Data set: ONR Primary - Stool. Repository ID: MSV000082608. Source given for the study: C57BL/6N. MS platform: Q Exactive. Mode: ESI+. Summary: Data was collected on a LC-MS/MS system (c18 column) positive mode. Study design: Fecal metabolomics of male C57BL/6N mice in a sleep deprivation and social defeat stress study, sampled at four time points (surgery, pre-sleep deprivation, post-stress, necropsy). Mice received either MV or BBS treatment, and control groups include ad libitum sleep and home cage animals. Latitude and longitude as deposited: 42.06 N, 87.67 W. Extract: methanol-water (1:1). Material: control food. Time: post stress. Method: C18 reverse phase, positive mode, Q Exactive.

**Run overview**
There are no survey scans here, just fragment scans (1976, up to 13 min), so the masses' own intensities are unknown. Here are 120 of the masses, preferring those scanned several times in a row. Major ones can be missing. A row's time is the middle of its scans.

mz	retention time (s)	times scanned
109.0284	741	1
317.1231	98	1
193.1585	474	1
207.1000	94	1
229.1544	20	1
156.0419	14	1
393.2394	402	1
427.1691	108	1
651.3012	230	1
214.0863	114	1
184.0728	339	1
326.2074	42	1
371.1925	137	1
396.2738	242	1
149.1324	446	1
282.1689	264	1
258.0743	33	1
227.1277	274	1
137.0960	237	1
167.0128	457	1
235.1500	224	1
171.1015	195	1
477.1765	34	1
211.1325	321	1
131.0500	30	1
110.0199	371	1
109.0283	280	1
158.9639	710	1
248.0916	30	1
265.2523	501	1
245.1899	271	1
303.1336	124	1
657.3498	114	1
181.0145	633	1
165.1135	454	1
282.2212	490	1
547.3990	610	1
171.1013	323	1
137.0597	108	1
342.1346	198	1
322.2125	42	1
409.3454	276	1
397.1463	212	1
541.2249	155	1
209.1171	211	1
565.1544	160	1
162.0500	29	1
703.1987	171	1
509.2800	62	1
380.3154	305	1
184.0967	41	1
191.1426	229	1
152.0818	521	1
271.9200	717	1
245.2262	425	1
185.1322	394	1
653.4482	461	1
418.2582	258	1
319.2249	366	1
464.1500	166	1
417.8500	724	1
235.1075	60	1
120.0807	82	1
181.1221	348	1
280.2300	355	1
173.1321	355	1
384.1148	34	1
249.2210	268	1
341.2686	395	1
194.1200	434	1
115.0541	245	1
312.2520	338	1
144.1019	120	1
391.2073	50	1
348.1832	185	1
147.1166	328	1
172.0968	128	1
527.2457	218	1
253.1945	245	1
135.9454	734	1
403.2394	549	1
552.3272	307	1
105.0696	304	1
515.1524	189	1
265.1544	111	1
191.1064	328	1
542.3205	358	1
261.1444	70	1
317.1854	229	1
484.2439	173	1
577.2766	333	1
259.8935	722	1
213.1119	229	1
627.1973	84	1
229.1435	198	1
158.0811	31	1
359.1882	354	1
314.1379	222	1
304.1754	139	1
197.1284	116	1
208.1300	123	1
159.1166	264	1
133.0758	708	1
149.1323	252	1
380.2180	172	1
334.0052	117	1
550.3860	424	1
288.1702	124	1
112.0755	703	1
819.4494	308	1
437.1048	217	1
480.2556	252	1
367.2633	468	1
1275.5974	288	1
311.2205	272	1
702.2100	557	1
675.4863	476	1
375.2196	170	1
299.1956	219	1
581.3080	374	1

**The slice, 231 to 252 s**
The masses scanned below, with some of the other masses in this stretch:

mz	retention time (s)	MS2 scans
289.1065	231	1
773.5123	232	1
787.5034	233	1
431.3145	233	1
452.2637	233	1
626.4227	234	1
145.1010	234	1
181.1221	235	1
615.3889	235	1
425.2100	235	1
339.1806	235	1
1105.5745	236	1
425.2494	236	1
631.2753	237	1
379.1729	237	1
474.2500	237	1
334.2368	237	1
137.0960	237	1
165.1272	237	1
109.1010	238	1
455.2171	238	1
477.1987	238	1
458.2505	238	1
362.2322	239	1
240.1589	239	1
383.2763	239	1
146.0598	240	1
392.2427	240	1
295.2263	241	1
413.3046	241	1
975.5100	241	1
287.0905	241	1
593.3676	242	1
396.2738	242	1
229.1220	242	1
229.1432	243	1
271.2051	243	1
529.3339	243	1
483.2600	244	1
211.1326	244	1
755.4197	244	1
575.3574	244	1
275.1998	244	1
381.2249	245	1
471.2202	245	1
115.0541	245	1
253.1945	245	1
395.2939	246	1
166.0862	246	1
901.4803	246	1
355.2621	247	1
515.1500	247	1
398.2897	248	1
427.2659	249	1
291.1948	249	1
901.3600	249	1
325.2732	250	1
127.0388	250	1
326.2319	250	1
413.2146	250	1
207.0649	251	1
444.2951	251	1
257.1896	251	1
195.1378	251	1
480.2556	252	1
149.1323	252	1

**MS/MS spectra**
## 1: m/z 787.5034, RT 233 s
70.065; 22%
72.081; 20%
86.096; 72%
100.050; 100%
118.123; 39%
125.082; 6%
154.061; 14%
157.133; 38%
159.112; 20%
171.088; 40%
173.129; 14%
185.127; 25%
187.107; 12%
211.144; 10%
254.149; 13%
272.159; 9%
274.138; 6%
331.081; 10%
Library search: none. No formula scored well. By mass alone: 173.129 C8H17N2O2+, 171.088 C6H11N4O2+, 157.133 C8H17N2O+, 154.061 C6H8N3O2+, 125.082 C5H9N4+, 118.123 C6H16NO+, 100.050 C3H6N3O+, 86.096 C5H12N+, 72.081 C4H10N+, 70.065 C4H8N+.

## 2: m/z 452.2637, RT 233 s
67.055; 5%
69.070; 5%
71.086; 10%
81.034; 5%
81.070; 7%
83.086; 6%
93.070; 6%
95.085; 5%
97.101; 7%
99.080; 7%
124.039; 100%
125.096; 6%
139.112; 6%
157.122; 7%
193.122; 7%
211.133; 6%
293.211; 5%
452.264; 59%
Tentative composition C24H38NO7+. This scan alone may not settle the call.
Peaks:
452.264 C24H38NO7+ (precursor)
293.211 C18H29O3+
211.133 C12H19O3+
193.122 C12H17O2+
157.122 C9H17O2+
139.112 C9H15O+
125.096 C8H13O+
99.080 C6H11O+
97.101 C7H13+
95.085 C7H11+
93.070 C7H9+
83.086 C6H11+
81.070 C6H9+
81.034 C5H5O+
71.086 C5H11+
69.070 C5H9+
67.055 C5H7+

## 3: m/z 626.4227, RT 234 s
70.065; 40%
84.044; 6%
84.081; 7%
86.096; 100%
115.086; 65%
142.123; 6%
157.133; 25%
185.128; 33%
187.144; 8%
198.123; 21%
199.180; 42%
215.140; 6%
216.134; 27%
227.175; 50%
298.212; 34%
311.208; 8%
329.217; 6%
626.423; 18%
Ion C30H56N7O7+, likely [M+H]+ of C30H55N7O7; structure open. Class: Carboxylic acids and derivatives.
Peaks:
626.423 C30H56N7O7+ (precursor)
329.217 C15H29N4O4+
311.208 C15H27N4O3+
298.212 C15H28N3O3+
227.175 C12H23N2O2+
216.134 C9H18N3O3+
199.180 C11H23N2O+
198.123 C9H16N3O2+
187.144 C9H19N2O2+
185.128 C9H17N2O2+
157.133 C8H17N2O+
142.123 C8H16NO+
115.086 C5H11N2O+
86.096 C5H12N+
84.081 C5H10N+
84.044 C4H6NO+
70.065 C4H8N+

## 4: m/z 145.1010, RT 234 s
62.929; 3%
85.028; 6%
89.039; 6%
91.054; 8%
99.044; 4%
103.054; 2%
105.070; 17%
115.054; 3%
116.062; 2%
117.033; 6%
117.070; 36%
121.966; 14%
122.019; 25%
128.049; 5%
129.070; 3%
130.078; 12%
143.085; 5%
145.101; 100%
The ion is C11H13+.
Peaks:
145.101 C11H13+ (precursor)
130.078 C10H10+•
129.070 C10H9+
117.070 C9H9+
115.054 C9H7+
105.070 C8H9+
103.054 C8H7+
91.054 C7H7+
89.039 C7H5+

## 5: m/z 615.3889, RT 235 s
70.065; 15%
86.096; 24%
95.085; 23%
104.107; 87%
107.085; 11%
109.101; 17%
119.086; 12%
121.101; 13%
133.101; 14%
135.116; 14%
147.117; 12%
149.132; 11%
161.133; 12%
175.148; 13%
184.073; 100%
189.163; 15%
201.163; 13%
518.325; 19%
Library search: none. No formula scored well. By mass alone: 161.133 C12H17+, 149.132 C11H17+, 147.117 C11H15+, 135.116 C10H15+, 133.101 C10H13+, 121.101 C9H13+, 119.086 C9H11+, 109.101 C8H13+, 107.085 C8H11+, 104.107 C5H14NO+, 95.085 C7H11+, 86.096 C5H12N+, 70.065 C4H8N+.

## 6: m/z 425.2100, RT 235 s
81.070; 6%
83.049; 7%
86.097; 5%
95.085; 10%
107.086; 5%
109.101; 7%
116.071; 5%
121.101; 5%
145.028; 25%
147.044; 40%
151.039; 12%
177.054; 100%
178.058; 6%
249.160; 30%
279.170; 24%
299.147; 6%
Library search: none. Formula candidates: C21H33N2O5S+ 0.65. The first would be C21H32N2O5S as [M+H]+. If C21H33N2O5S+: assigned product ions: 299.147 C19H23OS+, 279.170 C15H23N2O3+, 249.160 C14H21N2O2+, 177.054 C10H9O3+, 151.039 C8H7O3+, 147.044 C9H7O2+, 145.028 C9H5O2+, 121.101 C9H13+, 116.071 C5H10NO2+, 109.101 C8H13+, 107.086 C8H11+, 95.085 C7H11+, 86.097 C5H12N+, 83.049 C5H7O+, 81.070 C6H9+.

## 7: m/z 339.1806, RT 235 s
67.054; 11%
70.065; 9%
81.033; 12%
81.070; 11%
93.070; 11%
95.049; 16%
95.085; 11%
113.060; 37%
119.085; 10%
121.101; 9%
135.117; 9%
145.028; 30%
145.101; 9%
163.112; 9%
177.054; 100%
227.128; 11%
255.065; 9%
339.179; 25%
The ion is C18H27O6+.
Peaks:
339.179 C18H27O6+ (precursor)
227.128 C12H19O4+
177.054 C10H9O3+
163.112 C11H15O+
145.101 C11H13+
145.028 C9H5O2+
135.117 C10H15+
121.101 C9H13+
119.085 C9H11+
113.060 C6H9O2+
95.085 C7H11+
95.049 C6H7O+
93.070 C7H9+
81.070 C6H9+
81.033 C5H5O+
67.054 C5H7+

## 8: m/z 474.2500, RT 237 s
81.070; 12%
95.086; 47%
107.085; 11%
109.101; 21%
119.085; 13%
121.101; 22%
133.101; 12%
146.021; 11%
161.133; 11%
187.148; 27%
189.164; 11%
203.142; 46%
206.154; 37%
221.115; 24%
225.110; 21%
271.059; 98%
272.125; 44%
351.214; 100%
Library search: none. No formula scored well. By mass alone: 161.133 C12H17+, 133.101 C10H13+, 121.101 C9H13+, 119.085 C9H11+, 109.101 C8H13+, 107.085 C8H11+, 95.086 C7H11+, 81.070 C6H9+.

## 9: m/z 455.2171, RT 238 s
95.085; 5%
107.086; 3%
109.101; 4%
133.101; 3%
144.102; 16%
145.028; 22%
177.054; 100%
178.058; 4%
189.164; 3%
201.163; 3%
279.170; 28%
Ion C25H31N2O6+, likely [M+H]+ of C25H30N2O6; structure open. Class: Cinnamic acids and derivatives.
Peaks:
279.170 C15H23N2O3+
177.054 C10H9O3+
145.028 C9H5O2+
144.102 C7H14NO2+
109.101 C8H13+
95.085 C7H11+

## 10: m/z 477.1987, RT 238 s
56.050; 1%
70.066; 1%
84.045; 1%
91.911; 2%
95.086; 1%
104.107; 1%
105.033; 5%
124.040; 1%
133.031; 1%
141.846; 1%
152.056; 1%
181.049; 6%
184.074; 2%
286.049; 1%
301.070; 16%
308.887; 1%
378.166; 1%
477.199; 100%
Comes out with scan 9, and the two masses fit one molecule, C25H30N2O6, as [M+H]+ there and [M+Na]+ here. The ion is then C25H30N2NaO6+.
Peaks:
477.199 C25H30N2NaO6+ (precursor)
378.166 C21H25NNaO4+
301.070 C16H13O6+
181.049 C9H9O4+
152.056 C4H10NO5+
124.040 C6H6NO2+
105.033 C7H5O+
104.107 C5H14NO+
95.086 C7H11+
84.045 C4H6NO+
70.066 C4H8N+
56.050 C3H6N+

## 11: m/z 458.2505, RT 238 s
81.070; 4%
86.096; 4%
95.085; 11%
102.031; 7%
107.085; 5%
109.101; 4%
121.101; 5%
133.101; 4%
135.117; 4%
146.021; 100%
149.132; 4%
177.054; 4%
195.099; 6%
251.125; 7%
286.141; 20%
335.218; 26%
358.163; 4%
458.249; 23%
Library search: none. Formula candidates: C24H37NNaO6+ 0.13. By mass alone: 107.085 C8H11+, 95.085 C7H11+.

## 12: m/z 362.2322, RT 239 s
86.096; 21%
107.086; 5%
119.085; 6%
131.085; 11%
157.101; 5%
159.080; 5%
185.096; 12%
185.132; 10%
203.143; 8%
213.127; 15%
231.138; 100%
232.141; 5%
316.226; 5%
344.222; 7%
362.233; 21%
Ion C21H32NO4+, likely [M+H]+ of C21H31NO4; structure open.
Peaks:
362.233 C21H32NO4+ (precursor)
344.222 C21H30NO3+
316.226 C20H30NO2+
231.138 C15H19O2+
213.127 C15H17O+
203.143 C14H19O+
185.132 C14H17+
185.096 C13H13O+
159.080 C11H11O+
157.101 C12H13+
131.085 C10H11+
119.085 C9H11+
107.086 C8H11+
86.096 C5H12N+

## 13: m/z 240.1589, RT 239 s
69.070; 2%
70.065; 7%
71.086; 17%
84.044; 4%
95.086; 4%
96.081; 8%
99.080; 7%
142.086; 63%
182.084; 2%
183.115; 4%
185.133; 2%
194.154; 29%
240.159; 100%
The ion is C13H22NO3+. Class: Carboxylic acids and derivatives.
Peaks:
240.159 C13H22NO3+ (precursor)
194.154 C12H20NO+
142.086 C7H12NO2+
99.080 C6H11O+
96.081 C6H10N+
95.086 C7H11+
84.044 C4H6NO+
71.086 C5H11+
70.065 C4H8N+

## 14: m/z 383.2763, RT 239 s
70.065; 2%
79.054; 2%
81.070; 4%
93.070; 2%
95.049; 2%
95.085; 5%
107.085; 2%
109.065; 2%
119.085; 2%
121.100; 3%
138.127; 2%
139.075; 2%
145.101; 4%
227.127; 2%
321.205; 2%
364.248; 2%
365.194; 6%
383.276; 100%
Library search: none. No formula scored well. By mass alone: 145.101 C11H13+, 138.127 C9H16N+, 121.100 C9H13+, 119.085 C9H11+, 109.065 C7H9O+, 107.085 C8H11+, 95.085 C7H11+, 95.049 C6H7O+, 93.070 C7H9+, 81.070 C6H9+, 79.054 C6H7+, 70.065 C4H8N+.

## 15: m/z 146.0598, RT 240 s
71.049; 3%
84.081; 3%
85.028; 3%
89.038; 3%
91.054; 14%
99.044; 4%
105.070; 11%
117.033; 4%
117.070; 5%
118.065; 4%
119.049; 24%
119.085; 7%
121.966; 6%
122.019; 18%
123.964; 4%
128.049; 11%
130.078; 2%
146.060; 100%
The ion is C9H8NO+.

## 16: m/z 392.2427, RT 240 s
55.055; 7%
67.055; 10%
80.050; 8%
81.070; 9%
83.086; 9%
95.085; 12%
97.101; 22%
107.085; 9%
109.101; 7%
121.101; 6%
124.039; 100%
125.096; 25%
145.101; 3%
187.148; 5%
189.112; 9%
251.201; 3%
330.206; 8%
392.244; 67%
The ion is C22H34NO5+.
Peaks:
392.244 C22H34NO5+ (precursor)
330.206 C20H28NO3+
189.112 C9H17O4+
187.148 C14H19+
125.096 C8H13O+
124.039 C6H6NO2+
121.101 C9H13+
109.101 C8H13+
107.085 C8H11+
97.101 C7H13+
95.085 C7H11+
83.086 C6H11+
81.070 C6H9+
80.050 C5H6N+
67.055 C5H7+
55.055 C4H7+

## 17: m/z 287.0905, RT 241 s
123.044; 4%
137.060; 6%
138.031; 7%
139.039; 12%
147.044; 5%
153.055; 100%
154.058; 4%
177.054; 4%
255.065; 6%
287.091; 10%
Ion C16H15O5+, likely [M+H]+ of C16H14O5; structure open.
Structure candidates for C16H14O5 [M+H]+, most likely first:
Nissolin, COc1c(O)ccc2c1OC1c3ccc(O)cc3OCC21, p=0.18
Kushenin, COc1cc2c(cc1O)OC1c3ccc(O)cc3OCC21, p=0.05
Vesticarpan, COc1ccc2c(c1O)OC1c3ccc(O)cc3OCC21, p=0.04
not listed, p=0.73
Peaks:
287.091 C16H15O5+ (precursor)
255.065 C15H11O4+
177.054 C10H9O3+
153.055 C8H9O3+
147.044 C9H7O2+
139.039 C7H7O3+
137.060 C8H9O2+
123.044 C7H7O2+

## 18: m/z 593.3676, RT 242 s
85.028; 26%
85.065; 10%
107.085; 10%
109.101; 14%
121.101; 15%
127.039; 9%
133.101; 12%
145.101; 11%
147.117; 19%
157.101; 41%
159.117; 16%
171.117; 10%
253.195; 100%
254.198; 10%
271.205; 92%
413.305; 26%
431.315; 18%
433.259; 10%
Ion C33H53O9+, likely [M+H]+ of C33H52O9; structure open. Class: Steroids and steroid derivatives.
Peaks:
433.259 C25H37O6+
431.315 C27H43O4+
413.305 C27H41O3+
271.205 C19H27O+
253.195 C19H25+
171.117 C13H15+
159.117 C12H15+
157.101 C12H13+
147.117 C11H15+
145.101 C11H13+
133.101 C10H13+
127.039 C6H7O3+
121.101 C9H13+
109.101 C8H13+
107.085 C8H11+
85.065 C5H9O+
85.028 C4H5O2+

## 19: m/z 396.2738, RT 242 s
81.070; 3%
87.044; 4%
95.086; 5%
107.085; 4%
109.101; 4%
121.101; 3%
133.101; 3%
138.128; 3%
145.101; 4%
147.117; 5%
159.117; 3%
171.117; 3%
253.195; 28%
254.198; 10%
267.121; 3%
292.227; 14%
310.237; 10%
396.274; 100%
The ion is C22H38NO5+.
Peaks:
396.274 C22H38NO5+ (precursor)
310.237 C18H32NO3+
292.227 C18H30NO2+
253.195 C19H25+
171.117 C13H15+
159.117 C12H15+
147.117 C11H15+
145.101 C11H13+
138.128 C9H16N+
133.101 C10H13+
121.101 C9H13+
109.101 C8H13+
107.085 C8H11+
95.086 C7H11+
87.044 C4H7O2+
81.070 C6H9+

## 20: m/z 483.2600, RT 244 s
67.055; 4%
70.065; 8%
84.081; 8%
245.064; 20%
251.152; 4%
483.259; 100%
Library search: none. No formula scored well. By mass alone: 84.081 C5H10N+, 70.065 C4H8N+, 67.055 C5H7+.

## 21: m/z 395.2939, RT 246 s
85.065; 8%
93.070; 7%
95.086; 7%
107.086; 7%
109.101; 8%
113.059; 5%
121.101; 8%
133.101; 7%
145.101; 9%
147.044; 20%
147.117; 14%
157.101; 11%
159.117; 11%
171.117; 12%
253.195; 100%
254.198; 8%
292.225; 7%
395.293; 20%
The ion is C27H39O2+. Class: Steroids and steroid derivatives.
Peaks:
395.293 C27H39O2+ (precursor)
253.195 C19H25+
171.117 C13H15+
159.117 C12H15+
157.101 C12H13+
147.117 C11H15+
147.044 C9H7O2+
145.101 C11H13+
133.101 C10H13+
121.101 C9H13+
113.059 C6H9O2+
109.101 C8H13+
107.086 C8H11+
95.086 C7H11+
93.070 C7H9+
85.065 C5H9O+

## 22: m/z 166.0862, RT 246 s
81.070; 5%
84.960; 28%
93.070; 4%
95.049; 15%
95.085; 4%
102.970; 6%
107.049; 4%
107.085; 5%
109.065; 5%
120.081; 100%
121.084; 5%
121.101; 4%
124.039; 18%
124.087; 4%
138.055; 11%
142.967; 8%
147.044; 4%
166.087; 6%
Ion C9H12NO2+, likely [M+H]+ of C9H11NO2; structure open.
Structure candidates, most likely first:
Phenylalanine, NC(Cc1ccccc1)C(=O)O as [M+H]+, p=0.10
Cinnamic acid, O=C(O)C=Cc1ccccc1 as [M+NH4]+, p=0.08
not listed, p=0.82
Peaks:
166.087 C9H12NO2+ (precursor)
138.055 C7H8NO2+
124.039 C6H6NO2+
120.081 C8H10N+
109.065 C7H9O+
107.085 C8H11+
95.085 C7H11+
95.049 C6H7O+
81.070 C6H9+

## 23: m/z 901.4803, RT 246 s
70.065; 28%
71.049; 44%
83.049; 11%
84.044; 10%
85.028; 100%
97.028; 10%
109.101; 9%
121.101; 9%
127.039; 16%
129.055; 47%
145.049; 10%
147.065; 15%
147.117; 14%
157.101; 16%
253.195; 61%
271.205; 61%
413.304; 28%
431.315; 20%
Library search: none. No formula scored well. By mass alone: 157.101 C12H13+, 147.117 C11H15+, 147.065 C6H11O4+, 129.055 C6H9O3+, 127.039 C6H7O3+, 121.101 C9H13+, 109.101 C8H13+, 85.028 C4H5O2+, 84.044 C4H6NO+, 83.049 C5H7O+, 71.049 C4H7O+, 70.065 C4H8N+.

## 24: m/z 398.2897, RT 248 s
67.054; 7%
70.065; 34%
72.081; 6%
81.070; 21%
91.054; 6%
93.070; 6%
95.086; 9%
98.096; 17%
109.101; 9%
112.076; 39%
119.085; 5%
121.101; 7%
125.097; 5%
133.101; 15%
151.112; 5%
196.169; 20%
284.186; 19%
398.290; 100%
Tentative composition C22H40NO5+.
Peaks:
398.290 C22H40NO5+ (precursor)
284.186 C15H26NO4+
196.169 C12H22NO+
151.112 C10H15O+
133.101 C10H13+
125.097 C8H13O+
121.101 C9H13+
119.085 C9H11+
112.076 C6H10NO+
109.101 C8H13+
98.096 C6H12N+
95.086 C7H11+
93.070 C7H9+
91.054 C7H7+
81.070 C6H9+
72.081 C4H10N+
70.065 C4H8N+
67.054 C5H7+

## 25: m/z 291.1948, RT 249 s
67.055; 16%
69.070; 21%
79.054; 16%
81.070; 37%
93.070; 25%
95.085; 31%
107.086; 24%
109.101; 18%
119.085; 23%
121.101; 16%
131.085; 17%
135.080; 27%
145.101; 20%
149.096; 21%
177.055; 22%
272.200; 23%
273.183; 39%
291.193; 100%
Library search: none. No formula scored well. By mass alone: 149.096 C10H13O+, 145.101 C11H13+, 135.080 C9H11O+, 131.085 C10H11+, 121.101 C9H13+, 119.085 C9H11+, 109.101 C8H13+, 107.086 C8H11+, 95.085 C7H11+, 93.070 C7H9+, 81.070 C6H9+, 79.054 C6H7+, 69.070 C5H9+, 67.055 C5H7+.

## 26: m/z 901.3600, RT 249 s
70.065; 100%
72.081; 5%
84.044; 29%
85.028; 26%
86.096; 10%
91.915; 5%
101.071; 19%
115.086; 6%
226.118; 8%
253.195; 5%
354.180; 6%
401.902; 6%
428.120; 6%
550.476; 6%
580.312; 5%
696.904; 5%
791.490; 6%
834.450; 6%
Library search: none. No formula scored well. By mass alone: 115.086 C5H11N2O+, 101.071 C4H9N2O+, 86.096 C5H12N+, 85.028 C4H5O2+, 84.044 C4H6NO+, 72.081 C4H10N+, 70.065 C4H8N+.

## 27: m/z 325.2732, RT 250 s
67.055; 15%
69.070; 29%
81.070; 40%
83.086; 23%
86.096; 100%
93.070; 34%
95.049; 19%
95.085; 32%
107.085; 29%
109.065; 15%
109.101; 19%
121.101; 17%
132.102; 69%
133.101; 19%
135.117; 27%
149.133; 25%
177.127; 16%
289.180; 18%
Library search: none. No formula scored well. By mass alone: 149.133 C11H17+, 135.117 C10H15+, 121.101 C9H13+, 109.101 C8H13+, 109.065 C7H9O+, 107.085 C8H11+, 95.085 C7H11+, 95.049 C6H7O+, 93.070 C7H9+, 86.096 C5H12N+, 83.086 C6H11+, 81.070 C6H9+, 69.070 C5H9+, 67.055 C5H7+.

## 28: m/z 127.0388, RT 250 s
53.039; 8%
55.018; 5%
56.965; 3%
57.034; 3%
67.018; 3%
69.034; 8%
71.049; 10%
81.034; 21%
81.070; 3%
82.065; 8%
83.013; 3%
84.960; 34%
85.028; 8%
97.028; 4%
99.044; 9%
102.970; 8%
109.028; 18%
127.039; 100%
The ion is C6H7O3+. May be an in-source fragment.
Peaks:
127.039 C6H7O3+ (precursor)
109.028 C6H5O2+
99.044 C5H7O2+
97.028 C5H5O2+
85.028 C4H5O2+
83.013 C4H3O2+
81.034 C5H5O+
71.049 C4H7O+
69.034 C4H5O+
67.018 C4H3O+
57.034 C3H5O+
55.018 C3H3O+
53.039 C4H5+

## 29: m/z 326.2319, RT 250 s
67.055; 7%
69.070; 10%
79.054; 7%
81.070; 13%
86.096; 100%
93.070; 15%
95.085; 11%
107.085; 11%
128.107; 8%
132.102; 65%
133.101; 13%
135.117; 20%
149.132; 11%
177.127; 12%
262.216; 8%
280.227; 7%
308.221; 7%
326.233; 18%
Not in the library, but it fragments like JA-L-Ile (CCC=CCC1C(=O)CCC1CC(=O)NC(C(=O)O)C(C)CC) offset by +2.0157 = +H2. (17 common, 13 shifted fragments) Likely C18H31NO4, observed as [M+H]+. The link is tentative.
Peaks:
326.233 C18H32NO4+ (precursor)
308.221 C18H30NO3+
280.227 C17H30NO2+
262.216 C17H28NO+
177.127 C12H17O+
149.132 C11H17+
135.117 C10H15+
133.101 C10H13+
132.102 C6H14NO2+
128.107 C7H14NO+
107.085 C8H11+
95.085 C7H11+
93.070 C7H9+
86.096 C5H12N+
81.070 C6H9+
79.054 C6H7+
69.070 C5H9+
67.055 C5H7+

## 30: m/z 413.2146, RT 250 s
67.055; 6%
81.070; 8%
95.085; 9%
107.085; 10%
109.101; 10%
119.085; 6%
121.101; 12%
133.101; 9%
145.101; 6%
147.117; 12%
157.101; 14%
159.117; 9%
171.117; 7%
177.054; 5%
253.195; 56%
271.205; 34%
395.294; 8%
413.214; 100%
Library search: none. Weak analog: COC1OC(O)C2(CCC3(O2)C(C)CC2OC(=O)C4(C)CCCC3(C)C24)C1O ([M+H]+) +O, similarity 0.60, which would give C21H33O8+. Formula candidates: C25H33O3S+ 0.09. By mass alone: 171.117 C13H15+, 159.117 C12H15+, 157.101 C12H13+, 147.117 C11H15+, 145.101 C11H13+, 133.101 C10H13+, 121.101 C9H13+, 119.085 C9H11+, 109.101 C8H13+, 107.085 C8H11+, 95.085 C7H11+, 81.070 C6H9+, 67.055 C5H7+.

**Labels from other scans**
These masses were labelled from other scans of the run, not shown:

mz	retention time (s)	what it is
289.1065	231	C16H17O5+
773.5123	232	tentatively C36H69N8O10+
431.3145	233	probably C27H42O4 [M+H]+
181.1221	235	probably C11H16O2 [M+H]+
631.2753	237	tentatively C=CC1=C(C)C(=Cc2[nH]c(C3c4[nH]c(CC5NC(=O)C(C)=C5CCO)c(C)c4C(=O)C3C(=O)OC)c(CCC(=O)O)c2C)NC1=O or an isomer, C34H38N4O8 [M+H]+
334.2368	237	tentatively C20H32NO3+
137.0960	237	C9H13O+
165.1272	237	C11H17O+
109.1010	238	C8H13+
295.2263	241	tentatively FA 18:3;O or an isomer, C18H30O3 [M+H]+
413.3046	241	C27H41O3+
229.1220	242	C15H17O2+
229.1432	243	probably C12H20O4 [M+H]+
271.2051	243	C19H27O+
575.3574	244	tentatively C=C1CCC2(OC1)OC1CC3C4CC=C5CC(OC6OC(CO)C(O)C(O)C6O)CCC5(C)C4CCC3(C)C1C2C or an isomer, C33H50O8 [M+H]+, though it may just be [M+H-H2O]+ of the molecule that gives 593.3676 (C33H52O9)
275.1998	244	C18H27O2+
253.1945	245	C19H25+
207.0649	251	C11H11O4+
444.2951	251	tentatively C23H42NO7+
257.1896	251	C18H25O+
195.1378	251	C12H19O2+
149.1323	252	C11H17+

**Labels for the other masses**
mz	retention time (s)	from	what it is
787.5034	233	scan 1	unlabelled
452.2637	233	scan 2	tentatively C24H38NO7+
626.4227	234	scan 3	probably C30H55N7O7 [M+H]+
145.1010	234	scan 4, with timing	probably [M+H-2H2O]+ of the molecule that gives 181.1221 (C11H16O2)
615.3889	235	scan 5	unlabelled
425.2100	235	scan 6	unlabelled
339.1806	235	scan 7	C18H27O6+
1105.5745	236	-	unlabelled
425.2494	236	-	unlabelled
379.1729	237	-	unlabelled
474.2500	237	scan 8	unlabelled
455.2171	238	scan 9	probably C25H30N2O6 [M+H]+
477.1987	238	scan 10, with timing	probably [M+Na]+ of the molecule that gives 455.2171 (C25H30N2O6)
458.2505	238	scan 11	unlabelled
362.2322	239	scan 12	probably C21H31NO4 [M+H]+
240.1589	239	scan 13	C13H22NO3+
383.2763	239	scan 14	unlabelled
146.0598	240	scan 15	probably C9H8NO+
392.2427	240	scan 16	C22H34NO5+
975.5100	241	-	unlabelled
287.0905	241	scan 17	probably C16H14O5 [M+H]+
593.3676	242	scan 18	probably C33H52O9 [M+H]+
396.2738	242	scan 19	C22H38NO5+
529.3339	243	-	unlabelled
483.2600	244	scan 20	unlabelled
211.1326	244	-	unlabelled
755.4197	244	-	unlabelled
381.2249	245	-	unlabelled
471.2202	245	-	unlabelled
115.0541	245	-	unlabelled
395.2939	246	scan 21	C27H39O2+
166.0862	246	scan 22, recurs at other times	probably C9H11NO2 [M+H]+ (perhaps background, or a peak's tail)
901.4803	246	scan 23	unlabelled
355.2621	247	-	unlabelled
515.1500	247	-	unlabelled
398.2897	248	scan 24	tentatively C22H40NO5+
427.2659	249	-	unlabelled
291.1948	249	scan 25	unlabelled
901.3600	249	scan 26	unlabelled
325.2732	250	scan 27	unlabelled
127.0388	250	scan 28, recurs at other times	C6H7O3+ (perhaps background, or a peak's tail)
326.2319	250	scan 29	probably C18H31NO4 [M+H]+
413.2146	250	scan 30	unlabelled
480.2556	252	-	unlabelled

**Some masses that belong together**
- At 235 s, 2 masses probably come from one molecule, C11H16O2: 181.1221 [M+H]+ and 145.1010 [M+H-2H2O]+.
- At 238 s, 2 masses probably come from one molecule, C25H30N2O6: 455.2171 [M+H]+ and 477.1987 [M+Na]+.